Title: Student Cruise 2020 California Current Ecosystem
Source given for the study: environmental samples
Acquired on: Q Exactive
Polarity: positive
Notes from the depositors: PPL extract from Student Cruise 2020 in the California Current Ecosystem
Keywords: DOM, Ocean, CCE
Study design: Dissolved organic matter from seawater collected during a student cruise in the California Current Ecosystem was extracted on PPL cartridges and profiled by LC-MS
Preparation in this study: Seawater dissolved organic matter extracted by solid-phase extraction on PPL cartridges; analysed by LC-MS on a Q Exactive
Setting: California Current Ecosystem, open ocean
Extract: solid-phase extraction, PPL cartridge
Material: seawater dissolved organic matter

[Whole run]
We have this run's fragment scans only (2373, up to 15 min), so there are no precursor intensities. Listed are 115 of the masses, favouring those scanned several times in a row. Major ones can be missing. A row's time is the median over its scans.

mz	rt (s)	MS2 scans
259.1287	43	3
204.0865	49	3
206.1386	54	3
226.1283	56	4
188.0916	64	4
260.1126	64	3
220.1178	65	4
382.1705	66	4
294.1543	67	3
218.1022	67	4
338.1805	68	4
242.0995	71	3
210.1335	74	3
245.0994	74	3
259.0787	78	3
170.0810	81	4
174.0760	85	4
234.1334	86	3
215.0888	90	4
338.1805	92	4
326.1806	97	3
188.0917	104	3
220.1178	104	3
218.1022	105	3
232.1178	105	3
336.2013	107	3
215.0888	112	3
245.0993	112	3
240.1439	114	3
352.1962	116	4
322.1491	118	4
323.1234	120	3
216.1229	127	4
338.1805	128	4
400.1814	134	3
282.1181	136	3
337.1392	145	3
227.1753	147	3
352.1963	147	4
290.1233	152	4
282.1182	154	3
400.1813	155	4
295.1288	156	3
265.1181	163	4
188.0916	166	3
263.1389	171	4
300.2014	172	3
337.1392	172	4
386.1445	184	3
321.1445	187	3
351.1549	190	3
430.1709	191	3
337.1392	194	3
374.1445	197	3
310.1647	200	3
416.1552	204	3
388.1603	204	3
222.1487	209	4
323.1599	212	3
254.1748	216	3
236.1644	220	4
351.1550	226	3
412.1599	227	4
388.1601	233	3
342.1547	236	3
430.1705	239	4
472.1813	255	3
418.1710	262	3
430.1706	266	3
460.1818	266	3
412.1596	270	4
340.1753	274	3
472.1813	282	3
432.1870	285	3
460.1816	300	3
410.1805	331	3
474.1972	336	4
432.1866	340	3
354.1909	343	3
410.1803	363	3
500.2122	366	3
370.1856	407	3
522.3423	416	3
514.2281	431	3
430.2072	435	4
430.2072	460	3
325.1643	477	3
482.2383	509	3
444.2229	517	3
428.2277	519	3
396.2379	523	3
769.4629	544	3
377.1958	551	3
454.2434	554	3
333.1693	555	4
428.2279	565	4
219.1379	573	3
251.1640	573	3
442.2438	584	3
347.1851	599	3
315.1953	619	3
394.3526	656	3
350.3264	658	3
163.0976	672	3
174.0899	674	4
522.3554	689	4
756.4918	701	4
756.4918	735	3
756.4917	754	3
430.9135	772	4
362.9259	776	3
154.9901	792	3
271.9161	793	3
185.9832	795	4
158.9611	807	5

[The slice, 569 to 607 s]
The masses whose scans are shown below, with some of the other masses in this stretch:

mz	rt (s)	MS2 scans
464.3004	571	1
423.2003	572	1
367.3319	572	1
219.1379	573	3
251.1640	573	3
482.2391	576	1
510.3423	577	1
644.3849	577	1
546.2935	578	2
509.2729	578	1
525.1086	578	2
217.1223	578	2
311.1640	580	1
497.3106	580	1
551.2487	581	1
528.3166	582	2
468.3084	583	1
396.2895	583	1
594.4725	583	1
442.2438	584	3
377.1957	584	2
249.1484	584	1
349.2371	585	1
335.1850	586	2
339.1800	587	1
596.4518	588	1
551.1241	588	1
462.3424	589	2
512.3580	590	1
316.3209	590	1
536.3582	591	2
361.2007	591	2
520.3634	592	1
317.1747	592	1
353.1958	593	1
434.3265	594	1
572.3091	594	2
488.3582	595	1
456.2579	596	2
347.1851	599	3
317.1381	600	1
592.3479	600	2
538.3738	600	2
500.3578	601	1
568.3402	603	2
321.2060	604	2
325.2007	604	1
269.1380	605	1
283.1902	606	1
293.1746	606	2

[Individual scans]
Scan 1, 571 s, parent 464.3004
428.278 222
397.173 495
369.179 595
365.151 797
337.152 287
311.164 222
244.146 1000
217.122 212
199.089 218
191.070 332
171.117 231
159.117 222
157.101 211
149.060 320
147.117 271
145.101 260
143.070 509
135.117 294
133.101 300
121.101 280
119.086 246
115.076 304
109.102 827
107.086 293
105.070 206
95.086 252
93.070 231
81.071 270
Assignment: Ion formula C26H42NO6+; adduct and structure open. Estimated probability 0.99.
Peak assignments: 337.152 C17H23NO6+•; 244.146 C16H20O2+•; 217.122 C14H17O2+; 191.070 C11H11O3+; 171.117 C13H15+; 159.117 C12H15+; 157.101 C12H13+; 149.060 C9H9O2+; 147.117 C11H15+; 145.101 C11H13+; 143.070 C7H11O3+; 135.117 C10H15+; 133.101 C10H13+; 121.101 C9H13+; 119.086 C9H11+; 115.076 C6H11O2+; 109.102 C8H13+; 107.086 C8H11+; 105.070 C8H9+; 95.086 C7H11+; 93.070 C7H9+; 81.071 C6H9+

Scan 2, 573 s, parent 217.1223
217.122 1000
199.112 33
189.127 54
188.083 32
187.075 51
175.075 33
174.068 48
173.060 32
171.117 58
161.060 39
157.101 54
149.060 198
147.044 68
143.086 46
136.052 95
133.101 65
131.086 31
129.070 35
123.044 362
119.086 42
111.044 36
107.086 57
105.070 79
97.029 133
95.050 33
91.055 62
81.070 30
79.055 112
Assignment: Ion formula C14H17O2+; adduct and structure open. Estimated probability 1.00.
Peak assignments: 217.122 precursor; 199.112 C14H15O+ (H2O lost); 189.127 C13H17O+ (CO lost); 187.075 C12H11O2+ (C2H6 lost); 175.075 C11H11O2+ (C3H6 lost); 174.068 C11H10O2+•; 173.060 C11H9O2+ (C3H8 lost); 171.117 C13H15+ (CH2O2 lost); 161.060 C10H9O2+ (C4H8 lost); 157.101 C12H13+ (C2H4O2 lost); 149.060 C9H9O2+ (C5H8 lost); 147.044 C9H7O2+ (C5H10 lost); 143.086 C11H11+ (C3H6O2 lost); 136.052 C8H8O2+•; 133.101 C10H13+ (C4H4O2 lost); 131.086 C10H11+ (C4H6O2 lost); 129.070 C10H9+ (C4H8O2 lost); 123.044 C7H7O2+ (C7H10 lost); 119.086 C9H11+ (C5H6O2 lost); 111.044 C6H7O2+; 107.086 C8H11+; 105.070 C8H9+; 97.029 C5H5O2+; 95.050 C6H7O+; 91.055 C7H7+; 81.070 C6H9+; 79.055 C6H7+

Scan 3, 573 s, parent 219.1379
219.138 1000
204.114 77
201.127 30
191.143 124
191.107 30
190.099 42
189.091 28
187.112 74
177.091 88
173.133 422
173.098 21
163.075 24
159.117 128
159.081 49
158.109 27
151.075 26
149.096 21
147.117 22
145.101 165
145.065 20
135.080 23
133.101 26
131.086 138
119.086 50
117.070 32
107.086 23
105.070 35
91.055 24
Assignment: Ion formula C14H19O2+; adduct and structure open. Estimated probability 1.00.
Peak assignments: 219.138 precursor; 204.114 C13H16O2+•; 201.127 C14H17O+ (H2O lost); 191.143 C13H19O+ (CO lost); 191.107 C12H15O2+ (C2H4 lost); 189.091 C12H13O2+ (C2H6 lost); 187.112 C13H15O+ (CH4O lost); 177.091 C11H13O2+ (C3H6 lost); 173.133 C13H17+ (CH2O2 lost); 163.075 C10H11O2+ (C4H8 lost); 159.117 C12H15+ (C2H4O2 lost); 159.081 C11H11O+ (C3H8O lost); 151.075 C9H11O2+ (C5H8 lost); 149.096 C10H13O+ (C4H6O lost); 147.117 C11H15+ (C3H4O2 lost); 145.101 C11H13+ (C3H6O2 lost); 145.065 C10H9O+ (C4H10O lost); 135.080 C9H11O+ (C5H8O lost); 133.101 C10H13+ (C4H6O2 lost); 131.086 C10H11+ (C4H8O2 lost); 119.086 C9H11+; 117.070 C9H9+; 107.086 C8H11+; 105.070 C8H9+; 91.055 C7H7+

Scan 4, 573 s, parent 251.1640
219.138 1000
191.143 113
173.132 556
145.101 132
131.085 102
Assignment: Likely formula C15H22O3 ([M+H]+, ion C15H23O3+). Estimated probability 0.96.
Structure candidates for C15H22O3 [M+H]+, most likely first: C=C1C2CCC(C)(C)C1CCC(=O)C2C(=O)OC, p=0.06; 3-(2-adamantyl)-2-(methoxymethyl)prop-2-enoic acid, COCC(=CC1C2CC3CC(C2)CC1C3)C(=O)O, p=0.04; something else, p=0.90
Peak assignments: 219.138 C14H19O2+ (CH4O lost); 191.143 C13H19O+ (C2H4O2 lost); 173.132 C13H17+ (C2H6O3 lost); 145.101 C11H13+; 131.085 C10H11+

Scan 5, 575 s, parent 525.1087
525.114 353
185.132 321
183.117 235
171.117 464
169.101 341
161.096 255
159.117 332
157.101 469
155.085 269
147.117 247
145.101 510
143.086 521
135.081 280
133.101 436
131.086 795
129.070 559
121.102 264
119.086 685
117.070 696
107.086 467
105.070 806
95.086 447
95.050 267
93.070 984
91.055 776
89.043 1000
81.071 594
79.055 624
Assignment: Formula only (level 4): ion C22H18FN8O5S+; adduct uncertain.
Peak assignments: 525.114 precursor; 183.117 C14H15+; 169.101 C13H13+; 161.096 C11H13O+; 157.101 C12H13+; 155.085 C12H11+; 145.101 C11H13+; 143.086 C11H11+; 135.081 C9H11O+; 133.101 C10H13+; 131.086 C10H11+; 129.070 C10H9+; 119.086 C9H11+; 117.070 C9H9+; 107.086 C8H11+; 105.070 C8H9+; 95.086 C7H11+; 89.043 C4H9S+; 81.071 C6H9+

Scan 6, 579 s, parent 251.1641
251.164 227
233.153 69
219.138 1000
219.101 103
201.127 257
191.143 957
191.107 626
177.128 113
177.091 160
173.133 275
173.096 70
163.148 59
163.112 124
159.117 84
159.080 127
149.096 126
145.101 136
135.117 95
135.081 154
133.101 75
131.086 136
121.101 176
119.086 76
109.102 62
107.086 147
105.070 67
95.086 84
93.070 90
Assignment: Likely formula C15H22O3 ([M+H]+, ion C15H23O3+). Estimated probability 0.97.
Peak assignments: 251.164 precursor; 233.153 C15H21O2+ (H2O lost); 219.138 C14H19O2+ (CH4O lost); 201.127 C14H17O+; 191.143 C13H19O+ (C2H4O2 lost); 191.107 C12H15O2+ (C3H8O lost); 177.128 C12H17O+ (C3H6O2 lost); 177.091 C11H13O2+ (C4H10O lost); 173.133 C13H17+ (C2H6O3 lost); 173.096 C12H13O+; 163.148 C12H19+ (C3H4O3 lost); 163.112 C11H15O+ (C4H8O2 lost); 159.117 C12H15+ (C3H8O3 lost); 149.096 C10H13O+; 145.101 C11H13+; 135.117 C10H15+; 135.081 C9H11O+; 133.101 C10H13+; 131.086 C10H11+; 121.101 C9H13+; 119.086 C9H11+; 109.102 C8H13+; 107.086 C8H11+; 105.070 C8H9+; 95.086 C7H11+; 93.070 C7H9+

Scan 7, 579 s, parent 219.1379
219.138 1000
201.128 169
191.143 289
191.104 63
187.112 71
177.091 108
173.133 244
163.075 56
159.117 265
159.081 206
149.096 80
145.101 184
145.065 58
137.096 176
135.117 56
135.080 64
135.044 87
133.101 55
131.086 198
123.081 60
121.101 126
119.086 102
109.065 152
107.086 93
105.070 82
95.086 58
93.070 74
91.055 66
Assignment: Ion formula C14H19O2+; adduct and structure open. Estimated probability 1.00.
Peak assignments: 219.138 precursor; 201.128 C14H17O+ (H2O lost); 191.143 C13H19O+ (CO lost); 187.112 C13H15O+ (CH4O lost); 177.091 C11H13O2+ (C3H6 lost); 173.133 C13H17+ (CH2O2 lost); 163.075 C10H11O2+ (C4H8 lost); 159.117 C12H15+ (C2H4O2 lost); 159.081 C11H11O+ (C3H8O lost); 149.096 C10H13O+ (C4H6O lost); 145.101 C11H13+ (C3H6O2 lost); 145.065 C10H9O+ (C4H10O lost); 137.096 C9H13O+ (C5H6O lost); 135.117 C10H15+ (C4H4O2 lost); 135.080 C9H11O+ (C5H8O lost); 135.044 C8H7O2+ (C6H12 lost); 133.101 C10H13+ (C4H6O2 lost); 131.086 C10H11+ (C4H8O2 lost); 123.081 C8H11O+ (C6H8O lost); 121.101 C9H13+ (C5H6O2 lost); 119.086 C9H11+; 109.065 C7H9O+; 107.086 C8H11+; 105.070 C8H9+; 95.086 C7H11+; 93.070 C7H9+; 91.055 C7H7+

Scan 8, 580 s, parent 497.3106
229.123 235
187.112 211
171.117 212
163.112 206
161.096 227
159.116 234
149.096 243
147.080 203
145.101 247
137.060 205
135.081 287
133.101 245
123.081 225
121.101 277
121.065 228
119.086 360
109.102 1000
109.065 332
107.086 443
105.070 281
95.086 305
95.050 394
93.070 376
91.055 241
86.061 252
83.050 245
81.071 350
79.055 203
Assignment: Ion formula C27H45O8+; adduct and structure open. Estimated probability 0.98.
Peak assignments: 229.123 C15H17O2+; 187.112 C13H15O+; 171.117 C13H15+; 163.112 C11H15O+; 161.096 C11H13O+; 149.096 C10H13O+; 147.080 C10H11O+; 145.101 C11H13+; 137.060 C8H9O2+; 135.081 C9H11O+; 133.101 C10H13+; 123.081 C8H11O+; 121.101 C9H13+; 121.065 C8H9O+; 119.086 C9H11+; 109.102 C8H13+; 109.065 C7H9O+; 107.086 C8H11+; 105.070 C8H9+; 95.086 C7H11+; 95.050 C6H7O+; 93.070 C7H9+; 91.055 C7H7+; 83.050 C5H7O+; 81.071 C6H9+; 79.055 C6H7+

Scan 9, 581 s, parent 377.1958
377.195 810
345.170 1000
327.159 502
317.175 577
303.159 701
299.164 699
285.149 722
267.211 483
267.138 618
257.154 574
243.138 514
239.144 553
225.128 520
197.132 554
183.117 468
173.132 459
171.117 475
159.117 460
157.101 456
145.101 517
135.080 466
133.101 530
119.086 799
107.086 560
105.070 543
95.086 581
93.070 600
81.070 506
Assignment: Likely formula C21H28O6 ([M+H]+, ion C21H29O6+). Estimated probability 0.85. Class: Prenol lipids.
Peak assignments: 377.195 precursor; 345.170 C20H25O5+ (CH4O lost); 317.175 C19H25O4+ (C2H4O2 lost); 303.159 C18H23O4+ (C3H6O2 lost); 299.164 C19H23O3+ (C2H6O3 lost); 285.149 C18H21O3+ (C3H8O3 lost); 267.138 C18H19O2+; 257.154 C17H21O2+; 243.138 C16H19O2+; 239.144 C17H19O+; 225.128 C16H17O+; 197.132 C15H17+; 183.117 C14H15+; 173.132 C13H17+; 171.117 C13H15+; 159.117 C12H15+; 157.101 C12H13+; 145.101 C11H13+; 135.080 C9H11O+; 133.101 C10H13+; 119.086 C9H11+; 107.086 C8H11+; 105.070 C8H9+; 95.086 C7H11+; 93.070 C7H9+; 81.070 C6H9+

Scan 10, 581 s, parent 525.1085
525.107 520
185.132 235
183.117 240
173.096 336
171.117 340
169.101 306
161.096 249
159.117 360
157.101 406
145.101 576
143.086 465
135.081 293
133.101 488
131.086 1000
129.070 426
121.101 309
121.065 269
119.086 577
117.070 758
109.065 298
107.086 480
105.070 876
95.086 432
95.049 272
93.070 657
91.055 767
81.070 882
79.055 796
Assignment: Formula only (level 4): ion C19H25O17+; adduct uncertain.
Peak assignments: 525.107 precursor; 185.132 C14H17+; 183.117 C14H15+; 173.096 C12H13O+; 171.117 C13H15+; 169.101 C13H13+; 161.096 C11H13O+; 159.117 C12H15+; 157.101 C12H13+; 145.101 C11H13+; 143.086 C11H11+; 135.081 C9H11O+; 133.101 C10H13+; 131.086 C10H11+; 129.070 C10H9+; 121.101 C9H13+; 121.065 C8H9O+; 119.086 C9H11+; 117.070 C9H9+; 109.065 C7H9O+; 107.086 C8H11+; 105.070 C8H9+; 95.086 C7H11+; 95.049 C6H7O+; 93.070 C7H9+; 91.055 C7H7+; 81.070 C6H9+; 79.055 C6H7+

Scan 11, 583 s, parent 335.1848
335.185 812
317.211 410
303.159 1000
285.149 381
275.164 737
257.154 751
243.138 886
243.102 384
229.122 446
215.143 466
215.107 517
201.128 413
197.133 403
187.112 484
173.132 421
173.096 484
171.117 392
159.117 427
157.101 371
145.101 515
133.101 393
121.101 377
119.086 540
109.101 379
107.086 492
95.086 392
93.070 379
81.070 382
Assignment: Ion formula C19H27O5+; adduct and structure open. Estimated probability 1.00.
Peak assignments: 335.185 precursor; 303.159 C18H23O4+ (CH4O lost); 285.149 C18H21O3+; 275.164 C17H23O3+ (C2H4O2 lost); 257.154 C17H21O2+ (C2H6O3 lost); 243.138 C16H19O2+ (C3H8O3 lost); 229.122 C15H17O2+; 215.143 C15H19O+; 215.107 C14H15O2+; 201.128 C14H17O+; 197.133 C15H17+; 187.112 C13H15O+; 173.132 C13H17+; 173.096 C12H13O+; 171.117 C13H15+; 159.117 C12H15+; 157.101 C12H13+; 145.101 C11H13+; 133.101 C10H13+; 121.101 C9H13+; 119.086 C9H11+; 109.101 C8H13+; 107.086 C8H11+; 95.086 C7H11+; 93.070 C7H9+; 81.070 C6H9+

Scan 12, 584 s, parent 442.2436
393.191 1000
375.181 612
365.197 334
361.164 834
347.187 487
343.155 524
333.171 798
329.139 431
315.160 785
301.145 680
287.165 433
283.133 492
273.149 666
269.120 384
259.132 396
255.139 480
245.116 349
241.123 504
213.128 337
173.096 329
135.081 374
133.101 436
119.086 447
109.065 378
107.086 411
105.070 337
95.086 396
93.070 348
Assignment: Likely formula C22H32O8 ([M+NH4]+, ion C22H36NO8+). Estimated probability 0.98.
Peak assignments: 393.191 C21H29O7+; 375.181 C21H27O6+; 365.197 C20H29O6+ (C2H7NO2 lost); 347.187 C20H27O5+; 343.155 C20H23O5+; 333.171 C19H25O5+; 329.139 C19H21O5+; 315.160 C19H23O4+; 241.123 C16H17O2+; 213.128 C15H17O+; 173.096 C12H13O+; 135.081 C9H11O+; 133.101 C10H13+; 119.086 C9H11+; 109.065 C7H9O+; 107.086 C8H11+; 105.070 C8H9+; 95.086 C7H11+; 93.070 C7H9+

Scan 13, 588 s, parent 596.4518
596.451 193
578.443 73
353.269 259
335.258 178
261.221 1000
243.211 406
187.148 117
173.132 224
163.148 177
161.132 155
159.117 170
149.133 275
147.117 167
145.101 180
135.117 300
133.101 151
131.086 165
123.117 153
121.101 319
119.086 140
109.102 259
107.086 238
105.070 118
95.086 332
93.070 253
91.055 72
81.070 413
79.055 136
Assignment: Ion formula C34H62NO7+; adduct and structure open. Estimated probability 0.98.
Peak assignments: 596.451 precursor; 578.443 C34H60NO6+ (H2O lost); 353.269 C21H37O4+; 335.258 C21H35O3+; 261.221 C18H29O+; 243.211 C18H27+; 187.148 C14H19+; 173.132 C13H17+; 163.148 C12H19+; 161.132 C12H17+; 159.117 C12H15+; 149.133 C11H17+; 147.117 C11H15+; 145.101 C11H13+; 135.117 C10H15+; 133.101 C10H13+; 131.086 C10H11+; 123.117 C9H15+; 121.101 C9H13+; 119.086 C9H11+; 109.102 C8H13+; 107.086 C8H11+; 105.070 C8H9+; 95.086 C7H11+; 93.070 C7H9+; 91.055 C7H7+; 81.070 C6H9+; 79.055 C6H7+

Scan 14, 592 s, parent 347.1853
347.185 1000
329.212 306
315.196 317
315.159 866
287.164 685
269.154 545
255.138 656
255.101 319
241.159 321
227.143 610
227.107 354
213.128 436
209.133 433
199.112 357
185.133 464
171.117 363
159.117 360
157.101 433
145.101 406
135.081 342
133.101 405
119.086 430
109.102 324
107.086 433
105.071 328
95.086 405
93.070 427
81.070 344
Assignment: Ion formula C20H27O5+; adduct and structure open. Estimated probability 1.00.
Peak assignments: 347.185 precursor; 315.159 C19H23O4+ (CH4O lost); 287.164 C18H23O3+ (C2H4O2 lost); 269.154 C18H21O2+ (C2H6O3 lost); 255.138 C17H19O2+ (C3H8O3 lost); 241.159 C17H21O+; 227.143 C16H19O+; 227.107 C15H15O2+; 213.128 C15H17O+; 209.133 C16H17+; 199.112 C14H15O+; 185.133 C14H17+; 171.117 C13H15+; 159.117 C12H15+; 157.101 C12H13+; 145.101 C11H13+; 135.081 C9H11O+; 133.101 C10H13+; 119.086 C9H11+; 109.102 C8H13+; 107.086 C8H11+; 105.071 C8H9+; 95.086 C7H11+; 93.070 C7H9+; 81.070 C6H9+

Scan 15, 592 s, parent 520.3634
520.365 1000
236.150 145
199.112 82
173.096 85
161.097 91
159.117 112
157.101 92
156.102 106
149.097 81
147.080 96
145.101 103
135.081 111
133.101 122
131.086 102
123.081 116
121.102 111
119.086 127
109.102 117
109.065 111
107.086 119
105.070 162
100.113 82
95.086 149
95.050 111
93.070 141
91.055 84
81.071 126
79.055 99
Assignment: Ion formula C30H50NO6+; adduct and structure open. Estimated probability 0.91.
Peak assignments: 520.365 precursor; 236.150 C10H22NO5+; 199.112 C14H15O+; 173.096 C12H13O+; 161.097 C11H13O+; 159.117 C12H15+; 157.101 C12H13+; 156.102 C8H14NO2+; 149.097 C10H13O+; 147.080 C10H11O+; 145.101 C11H13+; 135.081 C9H11O+; 133.101 C10H13+; 131.086 C10H11+; 123.081 C8H11O+; 121.102 C9H13+; 119.086 C9H11+; 109.102 C8H13+; 109.065 C7H9O+; 107.086 C8H11+; 105.070 C8H9+; 100.113 C6H14N+; 95.086 C7H11+; 95.050 C6H7O+; 93.070 C7H9+; 91.055 C7H7+; 81.071 C6H9+; 79.055 C6H7+

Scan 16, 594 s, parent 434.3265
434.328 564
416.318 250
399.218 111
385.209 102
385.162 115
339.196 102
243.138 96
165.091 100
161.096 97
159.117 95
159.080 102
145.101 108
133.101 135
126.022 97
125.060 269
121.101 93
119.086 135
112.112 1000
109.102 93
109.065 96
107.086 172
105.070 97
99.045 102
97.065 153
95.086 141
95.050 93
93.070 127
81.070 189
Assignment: Ion formula C26H44NO4+; adduct and structure open. Estimated probability 0.99.
Peak assignments: 434.328 precursor; 416.318 C26H42NO3+ (H2O lost); 165.091 C10H13O2+; 161.096 C11H13O+; 159.117 C12H15+; 159.080 C11H11O+; 145.101 C11H13+; 133.101 C10H13+; 125.060 C7H9O2+; 121.101 C9H13+; 119.086 C9H11+; 112.112 C7H14N+; 109.102 C8H13+; 109.065 C7H9O+; 107.086 C8H11+; 105.070 C8H9+; 99.045 C5H7O2+; 97.065 C6H9O+; 95.086 C7H11+; 95.050 C6H7O+; 93.070 C7H9+; 81.070 C6H9+

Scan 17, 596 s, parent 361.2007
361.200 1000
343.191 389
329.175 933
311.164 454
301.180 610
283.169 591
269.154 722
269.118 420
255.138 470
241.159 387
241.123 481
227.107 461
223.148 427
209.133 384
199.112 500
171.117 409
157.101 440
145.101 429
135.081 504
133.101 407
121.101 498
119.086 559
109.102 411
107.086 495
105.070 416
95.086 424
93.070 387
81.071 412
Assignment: Ion formula C21H29O5+; adduct and structure open. Estimated probability 1.00.
Peak assignments: 361.200 precursor; 343.191 C21H27O4+ (H2O lost); 329.175 C20H25O4+ (CH4O lost); 301.180 C19H25O3+ (C2H4O2 lost); 283.169 C19H23O2+ (C2H6O3 lost); 269.154 C18H21O2+ (C3H8O3 lost); 241.159 C17H21O+; 241.123 C16H17O2+; 227.107 C15H15O2+; 223.148 C17H19+; 209.133 C16H17+; 199.112 C14H15O+; 171.117 C13H15+; 157.101 C12H13+; 145.101 C11H13+; 135.081 C9H11O+; 133.101 C10H13+; 121.101 C9H13+; 119.086 C9H11+; 109.102 C8H13+; 107.086 C8H11+; 105.070 C8H9+; 95.086 C7H11+; 93.070 C7H9+; 81.071 C6H9+

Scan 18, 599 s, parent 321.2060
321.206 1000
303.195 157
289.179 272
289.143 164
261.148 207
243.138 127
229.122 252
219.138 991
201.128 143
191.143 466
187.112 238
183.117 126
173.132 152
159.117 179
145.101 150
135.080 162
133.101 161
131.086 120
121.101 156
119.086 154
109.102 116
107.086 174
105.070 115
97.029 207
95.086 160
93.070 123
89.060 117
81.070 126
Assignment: Ion formula C19H29O4+; adduct and structure open. Estimated probability 1.00.
Peak assignments: 321.206 precursor; 261.148 C16H21O3+ (C3H8O lost); 243.138 C16H19O2+; 219.138 C14H19O2+; 201.128 C14H17O+; 191.143 C13H19O+; 187.112 C13H15O+; 173.132 C13H17+; 159.117 C12H15+; 145.101 C11H13+; 135.080 C9H11O+; 133.101 C10H13+; 131.086 C10H11+; 121.101 C9H13+; 119.086 C9H11+; 109.102 C8H13+; 107.086 C8H11+; 105.070 C8H9+; 97.029 C5H5O2+; 95.086 C7H11+; 93.070 C7H9+; 81.070 C6H9+

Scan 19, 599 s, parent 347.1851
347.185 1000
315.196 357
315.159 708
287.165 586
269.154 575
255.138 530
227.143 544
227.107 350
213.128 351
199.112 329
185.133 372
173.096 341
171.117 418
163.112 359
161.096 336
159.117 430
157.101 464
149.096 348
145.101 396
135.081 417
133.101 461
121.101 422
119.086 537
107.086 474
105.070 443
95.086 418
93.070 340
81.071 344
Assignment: Ion formula C20H27O5+; adduct and structure open. Estimated probability 1.00.
Peak assignments: 347.185 precursor; 315.159 C19H23O4+ (CH4O lost); 287.165 C18H23O3+ (C2H4O2 lost); 269.154 C18H21O2+ (C2H6O3 lost); 255.138 C17H19O2+ (C3H8O3 lost); 227.143 C16H19O+; 227.107 C15H15O2+; 213.128 C15H17O+; 199.112 C14H15O+; 185.133 C14H17+; 173.096 C12H13O+; 171.117 C13H15+; 163.112 C11H15O+; 161.096 C11H13O+; 159.117 C12H15+; 157.101 C12H13+; 149.096 C10H13O+; 145.101 C11H13+; 135.081 C9H11O+; 133.101 C10H13+; 121.101 C9H13+; 119.086 C9H11+; 107.086 C8H11+; 105.070 C8H9+; 95.086 C7H11+; 93.070 C7H9+; 81.071 C6H9+

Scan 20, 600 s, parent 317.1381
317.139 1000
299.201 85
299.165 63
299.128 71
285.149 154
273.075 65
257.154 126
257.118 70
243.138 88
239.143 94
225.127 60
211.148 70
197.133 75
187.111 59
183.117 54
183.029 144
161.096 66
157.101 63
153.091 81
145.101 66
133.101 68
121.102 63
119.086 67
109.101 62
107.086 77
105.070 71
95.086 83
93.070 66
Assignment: Ion formula C18H21O5+; adduct and structure open. May be an in-source fragment. Estimated probability 0.94.
Peak assignments: 317.139 precursor; 299.128 C18H19O4+ (H2O lost); 257.118 C16H17O3+ (C2H4O2 lost); 243.138 C16H19O2+ (C2H2O3 lost); 211.148 C16H19+; 197.133 C15H17+; 187.111 C13H15O+; 183.117 C14H15+; 183.029 C8H7O5+; 161.096 C11H13O+; 157.101 C12H13+; 153.091 C9H13O2+; 145.101 C11H13+; 133.101 C10H13+; 121.102 C9H13+; 119.086 C9H11+; 109.101 C8H13+; 107.086 C8H11+; 105.070 C8H9+; 95.086 C7H11+; 93.070 C7H9+

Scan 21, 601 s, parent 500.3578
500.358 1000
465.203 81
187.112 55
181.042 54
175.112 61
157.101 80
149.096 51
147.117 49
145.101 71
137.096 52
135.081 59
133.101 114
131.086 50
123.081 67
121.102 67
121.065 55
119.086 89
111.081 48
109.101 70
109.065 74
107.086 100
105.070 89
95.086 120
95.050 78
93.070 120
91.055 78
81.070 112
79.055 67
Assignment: Likely formula C27H46O7 ([M+NH4]+, ion C27H50NO7+). Estimated probability 0.87.
Peak assignments: 500.358 precursor; 187.112 C13H15O+; 175.112 C12H15O+; 157.101 C12H13+; 149.096 C10H13O+; 147.117 C11H15+; 145.101 C11H13+; 137.096 C9H13O+; 135.081 C9H11O+; 133.101 C10H13+; 131.086 C10H11+; 123.081 C8H11O+; 121.102 C9H13+; 121.065 C8H9O+; 119.086 C9H11+; 111.081 C7H11O+; 109.101 C8H13+; 109.065 C7H9O+; 107.086 C8H11+; 105.070 C8H9+; 95.086 C7H11+; 95.050 C6H7O+; 93.070 C7H9+; 91.055 C7H7+; 81.070 C6H9+; 79.055 C6H7+

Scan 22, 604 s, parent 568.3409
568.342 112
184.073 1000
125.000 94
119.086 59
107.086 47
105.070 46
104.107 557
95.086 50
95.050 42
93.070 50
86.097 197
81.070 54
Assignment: Fragments are those of a lysophosphatidylcholine. Mass fits LPC 22:6, C30H50NO7P, as [M+H]+.
Peak assignments: 568.342 precursor; 184.073 C5H15NO4P+; 125.000 C2H6O4P+; 119.086 C9H11+; 107.086 C8H11+; 105.070 C8H9+; 104.107 C5H14NO+; 95.086 C7H11+; 95.050 C6H7O+; 93.070 C7H9+; 86.097 C5H12N+; 81.070 C6H9+

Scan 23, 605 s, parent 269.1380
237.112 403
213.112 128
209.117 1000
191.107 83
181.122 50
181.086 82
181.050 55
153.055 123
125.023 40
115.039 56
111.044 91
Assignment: Likely formula C14H20O5 ([M+H]+, ion C14H21O5+). Estimated probability 0.98.
Structure candidates for C14H20O5 [M+H]+, most likely first: methyl 5-(4,4-dimethyl-2,6-dioxocyclohexyl)-5-oxopentanoate, COC(=O)CCCC(=O)C1C(=O)CC(C)(C)CC1=O, p=0.18; COC(=O)CC1CCOC(=O)C12CC(C)(C)CC2=O, p=0.12; COC(=O)CCC(O)=C1C(=O)CC(C)(C)C(C)C1=O (in silico), p=0.04; something else, p=0.66
Peak assignments: 237.112 C13H17O4+ (CH4O lost); 213.112 C11H17O4+ (C3H4O lost); 209.117 C12H17O3+ (C2H4O2 lost); 191.107 C12H15O2+ (C2H6O3 lost); 181.122 C11H17O2+ (C3H4O3 lost); 181.086 C10H13O3+ (C4H8O2 lost); 181.050 C9H9O4+ (C5H12O lost); 153.055 C8H9O3+; 125.023 C6H5O3+; 115.039 C5H7O3+; 111.044 C6H7O2+

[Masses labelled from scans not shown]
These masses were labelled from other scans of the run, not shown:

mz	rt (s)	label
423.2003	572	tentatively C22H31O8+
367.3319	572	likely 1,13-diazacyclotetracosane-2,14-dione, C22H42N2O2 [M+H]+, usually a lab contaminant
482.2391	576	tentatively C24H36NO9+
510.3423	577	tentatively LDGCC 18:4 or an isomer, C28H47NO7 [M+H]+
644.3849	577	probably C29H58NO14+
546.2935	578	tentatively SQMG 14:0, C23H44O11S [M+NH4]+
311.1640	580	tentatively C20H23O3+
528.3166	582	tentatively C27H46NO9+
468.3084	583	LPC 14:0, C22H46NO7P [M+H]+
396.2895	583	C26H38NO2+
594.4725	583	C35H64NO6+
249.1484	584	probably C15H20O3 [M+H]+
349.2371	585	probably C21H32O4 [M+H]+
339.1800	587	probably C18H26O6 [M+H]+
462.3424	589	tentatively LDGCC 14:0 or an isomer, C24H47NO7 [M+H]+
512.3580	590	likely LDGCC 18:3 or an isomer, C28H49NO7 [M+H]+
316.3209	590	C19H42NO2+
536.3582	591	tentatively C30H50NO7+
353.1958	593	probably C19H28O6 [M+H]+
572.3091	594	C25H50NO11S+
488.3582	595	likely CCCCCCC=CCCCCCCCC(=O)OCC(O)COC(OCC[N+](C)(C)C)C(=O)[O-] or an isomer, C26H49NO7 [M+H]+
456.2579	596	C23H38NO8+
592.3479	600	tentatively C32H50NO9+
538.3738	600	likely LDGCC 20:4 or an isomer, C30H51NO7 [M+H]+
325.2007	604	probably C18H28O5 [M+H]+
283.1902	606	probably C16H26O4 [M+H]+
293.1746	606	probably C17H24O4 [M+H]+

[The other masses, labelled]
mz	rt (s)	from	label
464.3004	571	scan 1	C26H42NO6+
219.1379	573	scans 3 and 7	C14H19O2+
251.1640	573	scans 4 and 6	probably C15H22O3 [M+H]+
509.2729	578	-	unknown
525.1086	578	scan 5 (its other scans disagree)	C22H18FN8O5S+
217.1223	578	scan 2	C14H17O2+
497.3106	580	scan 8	C27H45O8+
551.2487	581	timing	probably [M+Na]+ of the molecule that gives 546.2935 (tentatively SQMG 14:0)
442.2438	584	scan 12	probably C22H32O8 [M+NH4]+
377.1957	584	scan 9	probably C21H28O6 [M+H]+
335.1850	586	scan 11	C19H27O5+
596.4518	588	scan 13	C34H62NO7+
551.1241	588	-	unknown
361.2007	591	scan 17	C21H29O5+
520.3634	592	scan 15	C30H50NO6+
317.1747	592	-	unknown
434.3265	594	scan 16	C26H44NO4+
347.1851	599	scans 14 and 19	C20H27O5+
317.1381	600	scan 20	probably C18H21O5+
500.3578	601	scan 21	probably C27H46O7 [M+NH4]+
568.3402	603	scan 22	LPC 22:6, C30H50NO7P [M+H]+
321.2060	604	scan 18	C19H29O4+
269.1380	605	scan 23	probably C14H20O5 [M+H]+

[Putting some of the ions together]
- At 578 s, 2 masses probably come from one molecule, tentatively SQMG 14:0 (C23H44O11S): 546.2935 [M+NH4]+ and 551.2487 [M+Na]+.